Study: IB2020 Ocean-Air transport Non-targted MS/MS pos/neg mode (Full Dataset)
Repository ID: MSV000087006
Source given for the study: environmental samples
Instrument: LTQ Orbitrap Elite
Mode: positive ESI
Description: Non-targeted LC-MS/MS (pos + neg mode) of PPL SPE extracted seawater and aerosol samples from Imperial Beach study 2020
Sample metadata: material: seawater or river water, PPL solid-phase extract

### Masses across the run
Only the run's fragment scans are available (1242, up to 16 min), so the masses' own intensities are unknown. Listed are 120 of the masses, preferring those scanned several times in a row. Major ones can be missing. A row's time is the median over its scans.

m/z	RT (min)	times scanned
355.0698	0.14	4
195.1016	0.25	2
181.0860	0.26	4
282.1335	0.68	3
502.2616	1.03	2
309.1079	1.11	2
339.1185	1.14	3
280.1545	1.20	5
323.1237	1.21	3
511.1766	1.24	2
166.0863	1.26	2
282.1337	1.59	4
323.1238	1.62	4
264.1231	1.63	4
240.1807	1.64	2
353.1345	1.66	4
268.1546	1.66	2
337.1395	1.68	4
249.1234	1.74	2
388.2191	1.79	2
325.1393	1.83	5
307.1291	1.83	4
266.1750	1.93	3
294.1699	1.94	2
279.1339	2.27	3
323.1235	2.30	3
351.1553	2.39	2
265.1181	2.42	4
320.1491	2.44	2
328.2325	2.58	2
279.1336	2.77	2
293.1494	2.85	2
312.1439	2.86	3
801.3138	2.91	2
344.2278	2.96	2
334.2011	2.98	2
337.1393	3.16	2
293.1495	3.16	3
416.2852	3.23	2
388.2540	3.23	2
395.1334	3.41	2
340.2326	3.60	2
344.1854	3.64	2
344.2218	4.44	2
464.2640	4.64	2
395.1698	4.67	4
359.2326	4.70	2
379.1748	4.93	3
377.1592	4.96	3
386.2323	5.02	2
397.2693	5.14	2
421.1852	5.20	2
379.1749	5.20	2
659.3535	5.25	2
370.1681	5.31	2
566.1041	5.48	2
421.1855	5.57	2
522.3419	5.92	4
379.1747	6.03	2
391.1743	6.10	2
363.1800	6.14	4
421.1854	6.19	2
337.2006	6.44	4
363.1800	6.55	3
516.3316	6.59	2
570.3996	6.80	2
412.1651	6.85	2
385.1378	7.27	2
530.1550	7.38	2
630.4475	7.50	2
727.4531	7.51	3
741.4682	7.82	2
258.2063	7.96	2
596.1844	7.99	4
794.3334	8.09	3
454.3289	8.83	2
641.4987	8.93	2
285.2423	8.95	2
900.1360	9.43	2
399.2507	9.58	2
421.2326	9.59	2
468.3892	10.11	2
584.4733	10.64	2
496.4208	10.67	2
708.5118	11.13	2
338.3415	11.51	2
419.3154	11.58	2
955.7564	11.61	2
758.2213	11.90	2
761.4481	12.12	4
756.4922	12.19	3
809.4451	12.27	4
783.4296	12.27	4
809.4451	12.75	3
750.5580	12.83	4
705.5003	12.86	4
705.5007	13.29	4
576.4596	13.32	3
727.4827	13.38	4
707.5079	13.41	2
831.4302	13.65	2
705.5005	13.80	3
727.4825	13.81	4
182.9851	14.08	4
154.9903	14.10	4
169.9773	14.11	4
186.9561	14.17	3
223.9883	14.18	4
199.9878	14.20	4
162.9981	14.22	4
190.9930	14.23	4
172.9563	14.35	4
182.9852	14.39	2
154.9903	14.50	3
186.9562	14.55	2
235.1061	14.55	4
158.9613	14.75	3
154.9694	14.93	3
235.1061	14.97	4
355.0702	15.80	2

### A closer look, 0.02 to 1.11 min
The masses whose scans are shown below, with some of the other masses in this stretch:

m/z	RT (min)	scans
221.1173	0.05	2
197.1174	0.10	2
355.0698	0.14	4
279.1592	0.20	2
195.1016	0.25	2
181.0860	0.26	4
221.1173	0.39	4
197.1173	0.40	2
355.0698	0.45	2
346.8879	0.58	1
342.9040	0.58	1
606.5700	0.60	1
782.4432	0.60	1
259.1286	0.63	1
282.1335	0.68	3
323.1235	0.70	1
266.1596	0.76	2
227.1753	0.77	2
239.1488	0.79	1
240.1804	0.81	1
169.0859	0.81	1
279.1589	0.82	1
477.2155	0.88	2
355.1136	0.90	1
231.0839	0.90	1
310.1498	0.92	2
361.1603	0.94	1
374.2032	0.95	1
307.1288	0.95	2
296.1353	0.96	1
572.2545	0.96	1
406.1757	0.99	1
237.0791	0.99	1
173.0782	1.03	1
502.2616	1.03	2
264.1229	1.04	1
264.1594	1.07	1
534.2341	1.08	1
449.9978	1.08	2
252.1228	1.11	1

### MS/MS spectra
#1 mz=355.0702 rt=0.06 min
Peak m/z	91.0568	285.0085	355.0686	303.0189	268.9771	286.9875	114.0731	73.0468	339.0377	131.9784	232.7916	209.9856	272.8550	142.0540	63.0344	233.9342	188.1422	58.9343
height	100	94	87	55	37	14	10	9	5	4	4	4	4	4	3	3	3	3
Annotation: Likely siloxane background ion. This scan alone may not settle the call. Confidence 0.93.

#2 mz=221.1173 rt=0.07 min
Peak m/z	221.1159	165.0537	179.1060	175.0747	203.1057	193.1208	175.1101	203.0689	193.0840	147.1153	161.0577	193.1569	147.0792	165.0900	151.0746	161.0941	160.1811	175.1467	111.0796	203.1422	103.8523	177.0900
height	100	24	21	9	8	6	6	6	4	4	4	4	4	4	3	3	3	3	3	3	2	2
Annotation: Ion C13H17O3+, likely [M+H]+ of C13H16O3; structure open. Confidence 0.76.
Assigned peaks: 221.1159 C13H17O3+ precursor | 203.1057 C13H15O2+ (loss of H2O) | 193.1208 C12H17O2+ (loss of CO) | 179.1060 C11H15O2+ (loss of C2H2O) | 177.0900 C11H13O2+ (loss of C2H4O) | 175.1101 C12H15O+ (loss of CH2O2) | 175.0747 C11H11O2+ (loss of C2H6O) | 165.0900 C10H13O2+ (loss of C3H4O) | 165.0537 C9H9O3+ (loss of C4H8) | 151.0746 C9H11O2+ (loss of C4H6O) | 147.1153 C11H15+ (loss of C2H2O3) | 147.0792 C10H11O+ (loss of C3H6O2) | 111.0796 C7H11O+

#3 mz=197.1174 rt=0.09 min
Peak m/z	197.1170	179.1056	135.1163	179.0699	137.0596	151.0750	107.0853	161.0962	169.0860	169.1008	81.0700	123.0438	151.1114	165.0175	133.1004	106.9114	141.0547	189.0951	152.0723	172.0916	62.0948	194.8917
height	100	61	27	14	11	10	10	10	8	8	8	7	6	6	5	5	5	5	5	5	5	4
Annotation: Likely Loliolide, CC1(C)CC(O)CC2(C)OC(=O)C=C12 or a close isomer (C11H16O3, [M+H]+). Confidence 0.78.
Ranked candidates for C11H16O3 [M+H]+: Loliolide, CC1(C)CC(O)CC2(C)OC(=O)C=C12 (44%) | none of these (56%)
Assigned peaks: 197.1170 C11H17O3+ precursor | 179.1056 C11H15O2+ (loss of H2O) | 169.0860 C9H13O3+ (loss of C2H4) | 161.0962 C11H13O+ (loss of 2 H2O) | 151.1114 C10H15O+ (loss of CH2O2) | 151.0750 C9H11O2+ (loss of C2H6O) | 141.0547 C7H9O3+ (loss of C4H8) | 137.0596 C8H9O2+ (loss of C3H8O) | 135.1163 C10H15+ (loss of CH2O3) | 133.1004 C10H13+ (loss of CH2O2 + H2O) | 123.0438 C7H7O2+ (loss of C4H10O) | 107.0853 C8H11+ (loss of C3H6O3) | 81.0700 C6H9+

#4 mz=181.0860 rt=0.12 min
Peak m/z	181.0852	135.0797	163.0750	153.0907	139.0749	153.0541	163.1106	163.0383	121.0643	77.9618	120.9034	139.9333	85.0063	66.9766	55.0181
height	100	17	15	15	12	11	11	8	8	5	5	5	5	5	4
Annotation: Ion C10H13O3+, likely [M+H]+ of C10H12O3; structure open. Confidence 0.77.
Ranked candidates for C10H12O3 [M+H]+: Anisyl acetate, COc1ccc(COC(C)=O)cc1 (22%) | COc1ccc(CCC(=O)O)cc1 (3%) | none of these (75%)
Assigned peaks: 181.0852 C10H13O3+ precursor | 163.0750 C10H11O2+ (loss of H2O) | 153.0907 C9H13O2+ (loss of CO) | 153.0541 C8H9O3+ (loss of C2H4) | 139.0749 C8H11O2+ (loss of C2H2O) | 135.0797 C9H11O+ (loss of CH2O2) | 121.0643 C8H9O+ (loss of C2H4O2) | 55.0181 C3H3O+

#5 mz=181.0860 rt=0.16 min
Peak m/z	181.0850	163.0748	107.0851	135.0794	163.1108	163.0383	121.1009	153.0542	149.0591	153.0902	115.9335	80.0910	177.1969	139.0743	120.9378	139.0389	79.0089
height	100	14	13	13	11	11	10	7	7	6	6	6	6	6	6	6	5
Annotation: Ion C10H13O3+, likely [M+H]+ of C10H12O3; structure open. Confidence 0.88.
Assigned peaks: 181.0850 C10H13O3+ precursor | 163.0748 C10H11O2+ (loss of H2O) | 153.0902 C9H13O2+ (loss of CO) | 153.0542 C8H9O3+ (loss of C2H4) | 149.0591 C9H9O2+ (loss of CH4O) | 139.0743 C8H11O2+ (loss of C2H2O) | 139.0389 C7H7O3+ (loss of C3H6) | 135.0794 C9H11O+ (loss of CH2O2) | 107.0851 C8H11+ (loss of C2H2O3)

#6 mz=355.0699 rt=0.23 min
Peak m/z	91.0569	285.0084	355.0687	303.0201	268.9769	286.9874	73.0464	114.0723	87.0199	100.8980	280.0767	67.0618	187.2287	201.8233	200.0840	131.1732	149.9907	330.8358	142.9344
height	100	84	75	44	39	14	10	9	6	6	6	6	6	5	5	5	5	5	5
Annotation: Likely siloxane background ion. This scan alone may not settle the call. Confidence 0.93.

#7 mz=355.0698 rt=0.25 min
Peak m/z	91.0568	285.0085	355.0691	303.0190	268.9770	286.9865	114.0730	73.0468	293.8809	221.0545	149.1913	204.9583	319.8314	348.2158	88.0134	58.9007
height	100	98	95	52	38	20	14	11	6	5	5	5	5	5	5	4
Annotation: Likely siloxane background ion. This scan alone may not settle the call. Confidence 0.93.

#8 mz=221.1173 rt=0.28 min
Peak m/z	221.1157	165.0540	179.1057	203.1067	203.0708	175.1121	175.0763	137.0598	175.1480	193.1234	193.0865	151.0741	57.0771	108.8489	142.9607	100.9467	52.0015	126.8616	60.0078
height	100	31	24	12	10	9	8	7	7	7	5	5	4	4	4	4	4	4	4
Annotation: Ion C13H17O3+, likely [M+H]+ of C13H16O3; structure open. This scan alone may not settle the call. Confidence 0.71.
Assigned peaks: 221.1157 C13H17O3+ precursor | 203.1067 C13H15O2+ (loss of H2O) | 179.1057 C11H15O2+ (loss of C2H2O) | 165.0540 C9H9O3+ (loss of C4H8) | 151.0741 C9H11O2+ (loss of C4H6O) | 137.0598 C8H9O2+ (loss of C5H8O)

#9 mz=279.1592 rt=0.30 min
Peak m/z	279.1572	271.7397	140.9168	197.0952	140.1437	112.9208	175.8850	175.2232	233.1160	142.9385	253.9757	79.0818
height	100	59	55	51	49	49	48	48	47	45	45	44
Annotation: Tentative composition C16H23O4+. This scan alone may not settle the call.

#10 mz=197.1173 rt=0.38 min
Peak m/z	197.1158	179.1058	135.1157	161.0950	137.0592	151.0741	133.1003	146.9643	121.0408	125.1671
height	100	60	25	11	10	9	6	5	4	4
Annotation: Likely Loliolide, CC1(C)CC(O)CC2(C)OC(=O)C=C12 or a close isomer (C11H16O3, [M+H]+). Confidence 0.80. Likely class: Benzofurans.
Ranked candidates for C11H16O3 [M+H]+: Loliolide, CC1(C)CC(O)CC2(C)OC(=O)C=C12 (42%) | none of these (58%)
Assigned peaks: 197.1158 C11H17O3+ precursor | 179.1058 C11H15O2+ (loss of H2O) | 161.0950 C11H13O+ (loss of 2 H2O) | 151.0741 C9H11O2+ (loss of C2H6O) | 137.0592 C8H9O2+ (loss of C3H8O) | 135.1157 C10H15+ (loss of CH2O3) | 133.1003 C10H13+ (loss of CH2O2 + H2O)

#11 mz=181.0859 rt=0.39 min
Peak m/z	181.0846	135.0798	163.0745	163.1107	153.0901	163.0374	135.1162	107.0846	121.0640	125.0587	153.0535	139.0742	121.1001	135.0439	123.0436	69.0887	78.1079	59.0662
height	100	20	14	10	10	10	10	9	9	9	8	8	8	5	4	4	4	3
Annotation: Ion C10H13O3+, likely [M+H]+ of C10H12O3; structure open. Confidence 0.83.
Assigned peaks: 181.0846 C10H13O3+ precursor | 163.0745 C10H11O2+ (loss of H2O) | 153.0901 C9H13O2+ (loss of CO) | 153.0535 C8H9O3+ (loss of C2H4) | 139.0742 C8H11O2+ (loss of C2H2O) | 135.0798 C9H11O+ (loss of CH2O2) | 135.0439 C8H7O2+ (loss of C2H6O) | 125.0587 C7H9O2+ (loss of C3H4O) | 123.0436 C7H7O2+ (loss of C3H6O) | 121.0640 C8H9O+ (loss of C2H4O2) | 107.0846 C8H11+ (loss of C2H2O3)

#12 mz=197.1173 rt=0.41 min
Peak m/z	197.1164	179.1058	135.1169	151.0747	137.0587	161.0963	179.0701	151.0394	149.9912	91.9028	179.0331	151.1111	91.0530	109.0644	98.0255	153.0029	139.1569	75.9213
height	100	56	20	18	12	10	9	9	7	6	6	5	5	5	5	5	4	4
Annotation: Likely Loliolide, CC1(C)CC(O)CC2(C)OC(=O)C=C12 or a close isomer (C11H16O3, [M+H]+). Confidence 0.77.
Ranked candidates for C11H16O3 [M+H]+: Loliolide, CC1(C)CC(O)CC2(C)OC(=O)C=C12 (43%) | none of these (57%)
Assigned peaks: 197.1164 C11H17O3+ precursor | 179.1058 C11H15O2+ (loss of H2O) | 161.0963 C11H13O+ (loss of 2 H2O) | 151.1111 C10H15O+ (loss of CH2O2) | 151.0747 C9H11O2+ (loss of C2H6O) | 137.0587 C8H9O2+ (loss of C3H8O) | 135.1169 C10H15+ (loss of CH2O3) | 109.0644 C7H9O+ (loss of C4H8O2) | 91.0530 C7H7+

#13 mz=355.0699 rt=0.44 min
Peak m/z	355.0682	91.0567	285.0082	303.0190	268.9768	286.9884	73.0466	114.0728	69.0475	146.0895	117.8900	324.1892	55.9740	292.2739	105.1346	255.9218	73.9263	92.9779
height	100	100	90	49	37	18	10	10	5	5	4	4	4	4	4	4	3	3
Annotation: Likely siloxane background ion. This scan alone may not settle the call. Confidence 0.93.

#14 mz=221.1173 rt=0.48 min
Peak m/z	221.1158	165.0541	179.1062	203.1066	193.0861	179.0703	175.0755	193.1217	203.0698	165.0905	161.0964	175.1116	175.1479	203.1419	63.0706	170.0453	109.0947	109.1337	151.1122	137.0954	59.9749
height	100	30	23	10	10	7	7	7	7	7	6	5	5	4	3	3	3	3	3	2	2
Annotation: Ion C13H17O3+, likely [M+H]+ of C13H16O3; structure open. Confidence 0.76.
Assigned peaks: 221.1158 C13H17O3+ precursor | 203.1066 C13H15O2+ (loss of H2O) | 193.1217 C12H17O2+ (loss of CO) | 193.0861 C11H13O3+ (loss of C2H4) | 179.1062 C11H15O2+ (loss of C2H2O) | 179.0703 C10H11O3+ (loss of C3H6) | 175.1116 C12H15O+ (loss of CH2O2) | 175.0755 C11H11O2+ (loss of C2H6O) | 165.0905 C10H13O2+ (loss of C3H4O) | 165.0541 C9H9O3+ (loss of C4H8) | 161.0964 C11H13O+ (loss of C2H4O2) | 151.1122 C10H15O+ (loss of C3H2O2) | 137.0954 C9H13O+ (loss of C4H4O2)

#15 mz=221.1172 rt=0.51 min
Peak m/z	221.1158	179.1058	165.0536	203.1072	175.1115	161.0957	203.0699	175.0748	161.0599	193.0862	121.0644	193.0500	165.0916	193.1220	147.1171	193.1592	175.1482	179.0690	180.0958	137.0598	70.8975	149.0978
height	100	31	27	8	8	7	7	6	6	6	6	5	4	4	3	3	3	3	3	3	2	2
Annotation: Ion C13H17O3+, likely [M+H]+ of C13H16O3; structure open. Confidence 0.77.
Assigned peaks: 221.1158 C13H17O3+ precursor | 193.1220 C12H17O2+ (loss of CO) | 179.1058 C11H15O2+ (loss of C2H2O) | 179.0690 C10H11O3+ (loss of C3H6) | 175.1115 C12H15O+ (loss of CH2O2) | 175.0748 C11H11O2+ (loss of C2H6O) | 165.0536 C9H9O3+ (loss of C4H8) | 161.0957 C11H13O+ (loss of C2H4O2) | 161.0599 C10H9O2+ (loss of C3H8O) | 147.1171 C11H15+ (loss of C2H2O3) | 137.0598 C8H9O2+ (loss of C5H8O) | 121.0644 C8H9O+

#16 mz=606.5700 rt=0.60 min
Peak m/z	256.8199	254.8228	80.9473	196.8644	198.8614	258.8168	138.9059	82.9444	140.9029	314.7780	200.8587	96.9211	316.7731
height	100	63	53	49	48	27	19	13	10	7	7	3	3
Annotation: Likely inorganic or metal-containing ion. Confidence 0.80.

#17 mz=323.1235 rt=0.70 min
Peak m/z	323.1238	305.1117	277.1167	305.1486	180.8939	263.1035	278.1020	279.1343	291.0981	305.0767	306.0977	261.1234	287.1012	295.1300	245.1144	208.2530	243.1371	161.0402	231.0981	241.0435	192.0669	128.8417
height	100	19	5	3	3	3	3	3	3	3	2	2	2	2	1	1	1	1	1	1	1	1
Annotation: Ion C15H19N2O6+, likely [M+H]+ of C15H18N2O6; structure open. Confidence 0.82.
Assigned peaks: 323.1238 C15H19N2O6+ precursor | 305.1117 C15H17N2O5+ (loss of H2O) | 287.1012 C15H15N2O4+ (loss of 2 H2O) | 278.1020 C14H16NO5+ (loss of CH3NO) | 277.1167 C14H17N2O4+ (loss of CH2O2) | 261.1234 C14H17N2O3+ (loss of CH2O3)

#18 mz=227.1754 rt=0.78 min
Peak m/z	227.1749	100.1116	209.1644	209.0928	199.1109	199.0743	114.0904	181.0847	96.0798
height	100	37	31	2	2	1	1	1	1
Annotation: Ion C12H23N2O2+, likely [M+H]+ of C12H22N2O2; structure open. Confidence 0.90.
Ranked candidates for C12H22N2O2 [M+H]+: 1,8-diazacyclotetradeca-7,14-diene-7,14-diol, OC1=NCCCCCC(O)=NCCCCC1 (24%) | 1,8-diazacyclotetradecane-2,7-dione, O=C1CCCCC(=O)NCCCCCCN1 (11%) | 6-(3,4,5,6-tetrahydro-2H-azepin-7-ylamino)hexanoic acid, O=C(O)CCCCCNC1=NCCCCC1 (6%) | none of these (59%)
Assigned peaks: 227.1749 C12H23N2O2+ precursor | 209.1644 C12H21N2O+ (loss of H2O) | 100.1116 C6H14N+

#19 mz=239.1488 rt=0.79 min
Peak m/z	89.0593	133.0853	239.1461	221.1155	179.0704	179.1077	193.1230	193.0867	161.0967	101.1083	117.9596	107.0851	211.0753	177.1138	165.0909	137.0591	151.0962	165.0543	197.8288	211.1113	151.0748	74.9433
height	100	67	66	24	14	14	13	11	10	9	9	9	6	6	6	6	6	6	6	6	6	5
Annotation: Low-mass fragments fit 151.0962 C6H15O4+, 133.0853 C6H13O3+, 89.0593 C4H9O2+. Often a marker: 133.0853 (polyethylene glycol unit), 89.0593 (polyethylene glycol unit); isomers are possible. Tentative formulas, best first: C10H23O6+ 0.43. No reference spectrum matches.

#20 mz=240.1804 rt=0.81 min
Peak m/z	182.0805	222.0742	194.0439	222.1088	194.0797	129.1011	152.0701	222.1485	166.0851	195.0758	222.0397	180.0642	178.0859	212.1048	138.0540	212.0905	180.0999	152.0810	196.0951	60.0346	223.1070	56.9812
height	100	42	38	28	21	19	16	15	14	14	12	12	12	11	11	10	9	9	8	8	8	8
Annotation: Ion formula C10H26NO5+; adduct and structure open. This scan alone may not settle the call.

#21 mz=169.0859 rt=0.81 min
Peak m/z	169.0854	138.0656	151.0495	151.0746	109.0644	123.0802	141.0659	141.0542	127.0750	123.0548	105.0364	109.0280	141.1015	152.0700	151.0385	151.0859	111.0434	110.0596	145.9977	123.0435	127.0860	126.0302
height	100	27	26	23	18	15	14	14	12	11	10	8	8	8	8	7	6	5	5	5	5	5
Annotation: Ion C9H13O3+, likely [M+H]+ of C9H12O3; structure open.

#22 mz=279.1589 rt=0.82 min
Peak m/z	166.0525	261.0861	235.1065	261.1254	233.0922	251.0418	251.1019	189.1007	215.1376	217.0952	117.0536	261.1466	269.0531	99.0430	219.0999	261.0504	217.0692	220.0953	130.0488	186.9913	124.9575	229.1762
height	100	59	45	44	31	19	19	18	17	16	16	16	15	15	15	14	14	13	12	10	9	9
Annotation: Ion formula C16H23O4+; adduct and structure open. This scan alone may not settle the call.

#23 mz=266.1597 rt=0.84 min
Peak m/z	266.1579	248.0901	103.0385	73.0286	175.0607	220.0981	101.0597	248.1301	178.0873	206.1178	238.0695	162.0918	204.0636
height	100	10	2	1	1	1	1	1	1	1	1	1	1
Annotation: Tentative composition C11H24NO6+. Another ion of the same compound would help confirm this.

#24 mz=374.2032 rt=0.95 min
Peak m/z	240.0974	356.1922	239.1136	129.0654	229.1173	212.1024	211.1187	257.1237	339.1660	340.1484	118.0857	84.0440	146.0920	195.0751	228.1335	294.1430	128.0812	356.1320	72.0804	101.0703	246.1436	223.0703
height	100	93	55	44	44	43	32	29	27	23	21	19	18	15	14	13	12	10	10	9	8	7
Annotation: Ion C15H28N5O6+, likely [M+H]+ of C15H27N5O6; structure open. Confidence 1.00. Likely class: Polypeptides.
Ranked candidates for C15H27N5O6 [M+H]+: Gln-Gln-Val, CC(C)C(NC(=O)C(CCC(N)=O)NC(=O)C(N)CCC(N)=O)C(=O)O (45%) | none of these (55%)
Assigned peaks: 356.1922 C15H26N5O5+ (loss of H2O) | 339.1660 C15H23N4O5+ (loss of H2O + NH3) | 294.1430 C14H20N3O4+ | 257.1237 C10H17N4O4+ | 246.1436 C10H20N3O4+ | 240.0974 C10H14N3O4+ | 239.1136 C10H15N4O3+ | 229.1173 C10H17N2O4+ | 228.1335 C10H18N3O3+ | 212.1024 C9H14N3O3+ | 211.1187 C9H15N4O2+ | 195.0751 C9H11N2O3+ | 146.0920 C5H12N3O2+ | 129.0654 C5H9N2O2+ | 128.0812 C5H10N3O+ | 118.0857 C5H12NO2+ | 101.0703 C4H9N2O+ | 84.0440 C4H6NO+ | 72.0804 C4H10N+

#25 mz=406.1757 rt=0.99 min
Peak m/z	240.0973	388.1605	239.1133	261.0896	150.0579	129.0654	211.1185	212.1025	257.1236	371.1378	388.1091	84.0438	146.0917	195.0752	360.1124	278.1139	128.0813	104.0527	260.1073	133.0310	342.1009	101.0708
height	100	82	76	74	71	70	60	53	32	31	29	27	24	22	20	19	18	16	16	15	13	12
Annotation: Ion formula C15H28N5O6S+; adduct and structure open. Confidence 1.00. Likely class: Polypeptides.
Assigned peaks: 371.1378 C15H23N4O5S+ (loss of H2O + NH3) | 261.0896 C10H17N2O4S+ | 257.1236 C10H17N4O4+ | 240.0973 C10H14N3O4+ | 239.1133 C10H15N4O3+ | 212.1025 C9H14N3O3+ | 211.1185 C9H15N4O2+ | 195.0752 C9H11N2O3+ | 150.0579 C5H12NO2S+ | 146.0917 C5H12N3O2+ | 133.0310 C5H9O2S+ | 129.0654 C5H9N2O2+ | 128.0813 C5H10N3O+ | 104.0527 C4H10NS+ | 101.0708 C4H9N2O+ | 84.0438 C4H6NO+

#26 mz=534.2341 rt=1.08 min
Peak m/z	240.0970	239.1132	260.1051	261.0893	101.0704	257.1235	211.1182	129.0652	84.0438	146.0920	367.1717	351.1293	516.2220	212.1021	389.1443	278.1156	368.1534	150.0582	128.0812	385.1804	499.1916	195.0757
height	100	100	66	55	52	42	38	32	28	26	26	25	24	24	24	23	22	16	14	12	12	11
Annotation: Ion C20H36N7O8S+, likely [M+H]+ of C20H35N7O8S; structure open. Confidence 0.99. Likely class: Polypeptides.
Ranked candidates for C20H35N7O8S [M+H]+: CSCCC(NC(=O)C(CCC(N)=O)NC(=O)C(CCC(N)=O)NC(=O)C(N)CCC(N)=O)C(=O)O (in silico) (19%) | none of these (81%)
Assigned peaks: 516.2220 C20H34N7O7S+ (loss of H2O) | 368.1534 C19H22N5OS+ | 367.1717 C15H23N6O5+ | 351.1293 C15H19N4O6+ | 257.1235 C10H17N4O4+ | 240.0970 C10H14N3O4+ | 239.1132 C10H15N4O3+ | 212.1021 C9H14N3O3+ | 211.1182 C9H15N4O2+ | 195.0757 C9H11N2O3+ | 150.0582 C5H12NO2S+ | 146.0920 C5H12N3O2+ | 129.0652 C5H9N2O2+ | 128.0812 C5H10N3O+ | 101.0704 C4H9N2O+ | 84.0438 C4H6NO+

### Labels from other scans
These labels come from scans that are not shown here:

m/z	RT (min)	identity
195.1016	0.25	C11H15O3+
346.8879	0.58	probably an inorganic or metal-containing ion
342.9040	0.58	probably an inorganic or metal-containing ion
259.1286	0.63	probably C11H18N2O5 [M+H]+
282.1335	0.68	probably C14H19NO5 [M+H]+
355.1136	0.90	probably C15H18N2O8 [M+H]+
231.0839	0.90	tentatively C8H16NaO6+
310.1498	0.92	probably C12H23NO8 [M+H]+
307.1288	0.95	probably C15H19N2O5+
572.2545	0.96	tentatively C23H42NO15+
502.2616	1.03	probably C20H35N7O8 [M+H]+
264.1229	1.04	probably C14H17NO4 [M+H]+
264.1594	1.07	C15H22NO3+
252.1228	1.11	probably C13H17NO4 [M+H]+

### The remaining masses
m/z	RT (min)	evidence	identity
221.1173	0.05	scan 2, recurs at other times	probably C13H16O3 [M+H]+ (perhaps background, or a peak's tail)
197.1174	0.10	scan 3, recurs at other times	likely Loliolide or an isomer, C11H16O3 [M+H]+ (perhaps background, or a peak's tail)
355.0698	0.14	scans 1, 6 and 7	probably a siloxane background ion
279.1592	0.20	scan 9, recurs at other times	tentatively C16H23O4+ (perhaps background, or a peak's tail)
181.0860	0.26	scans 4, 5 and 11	probably C10H12O3 [M+H]+
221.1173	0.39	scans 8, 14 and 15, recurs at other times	probably C13H16O3 [M+H]+ (perhaps background, or a peak's tail)
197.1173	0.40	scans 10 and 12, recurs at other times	likely Loliolide or an isomer, C11H16O3 [M+H]+ (perhaps background, or a peak's tail)
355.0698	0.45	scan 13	probably a siloxane background ion
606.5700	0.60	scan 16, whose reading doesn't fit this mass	no label
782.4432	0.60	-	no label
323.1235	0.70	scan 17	probably C15H18N2O6 [M+H]+
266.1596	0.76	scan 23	tentatively C11H24NO6+
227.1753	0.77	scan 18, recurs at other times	probably C12H22N2O2 [M+H]+ (perhaps background, or a peak's tail)
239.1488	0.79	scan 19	no label
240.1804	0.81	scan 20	probably C10H26NO5+
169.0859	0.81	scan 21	probably C9H12O3 [M+H]+
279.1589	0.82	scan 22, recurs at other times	probably C16H23O4+ (perhaps background, or a peak's tail)
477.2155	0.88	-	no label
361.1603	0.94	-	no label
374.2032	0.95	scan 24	probably C15H27N5O6 [M+H]+
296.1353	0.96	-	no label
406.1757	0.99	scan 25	C15H28N5O6S+
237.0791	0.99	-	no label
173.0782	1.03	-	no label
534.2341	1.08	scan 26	probably C20H35N7O8S [M+H]+
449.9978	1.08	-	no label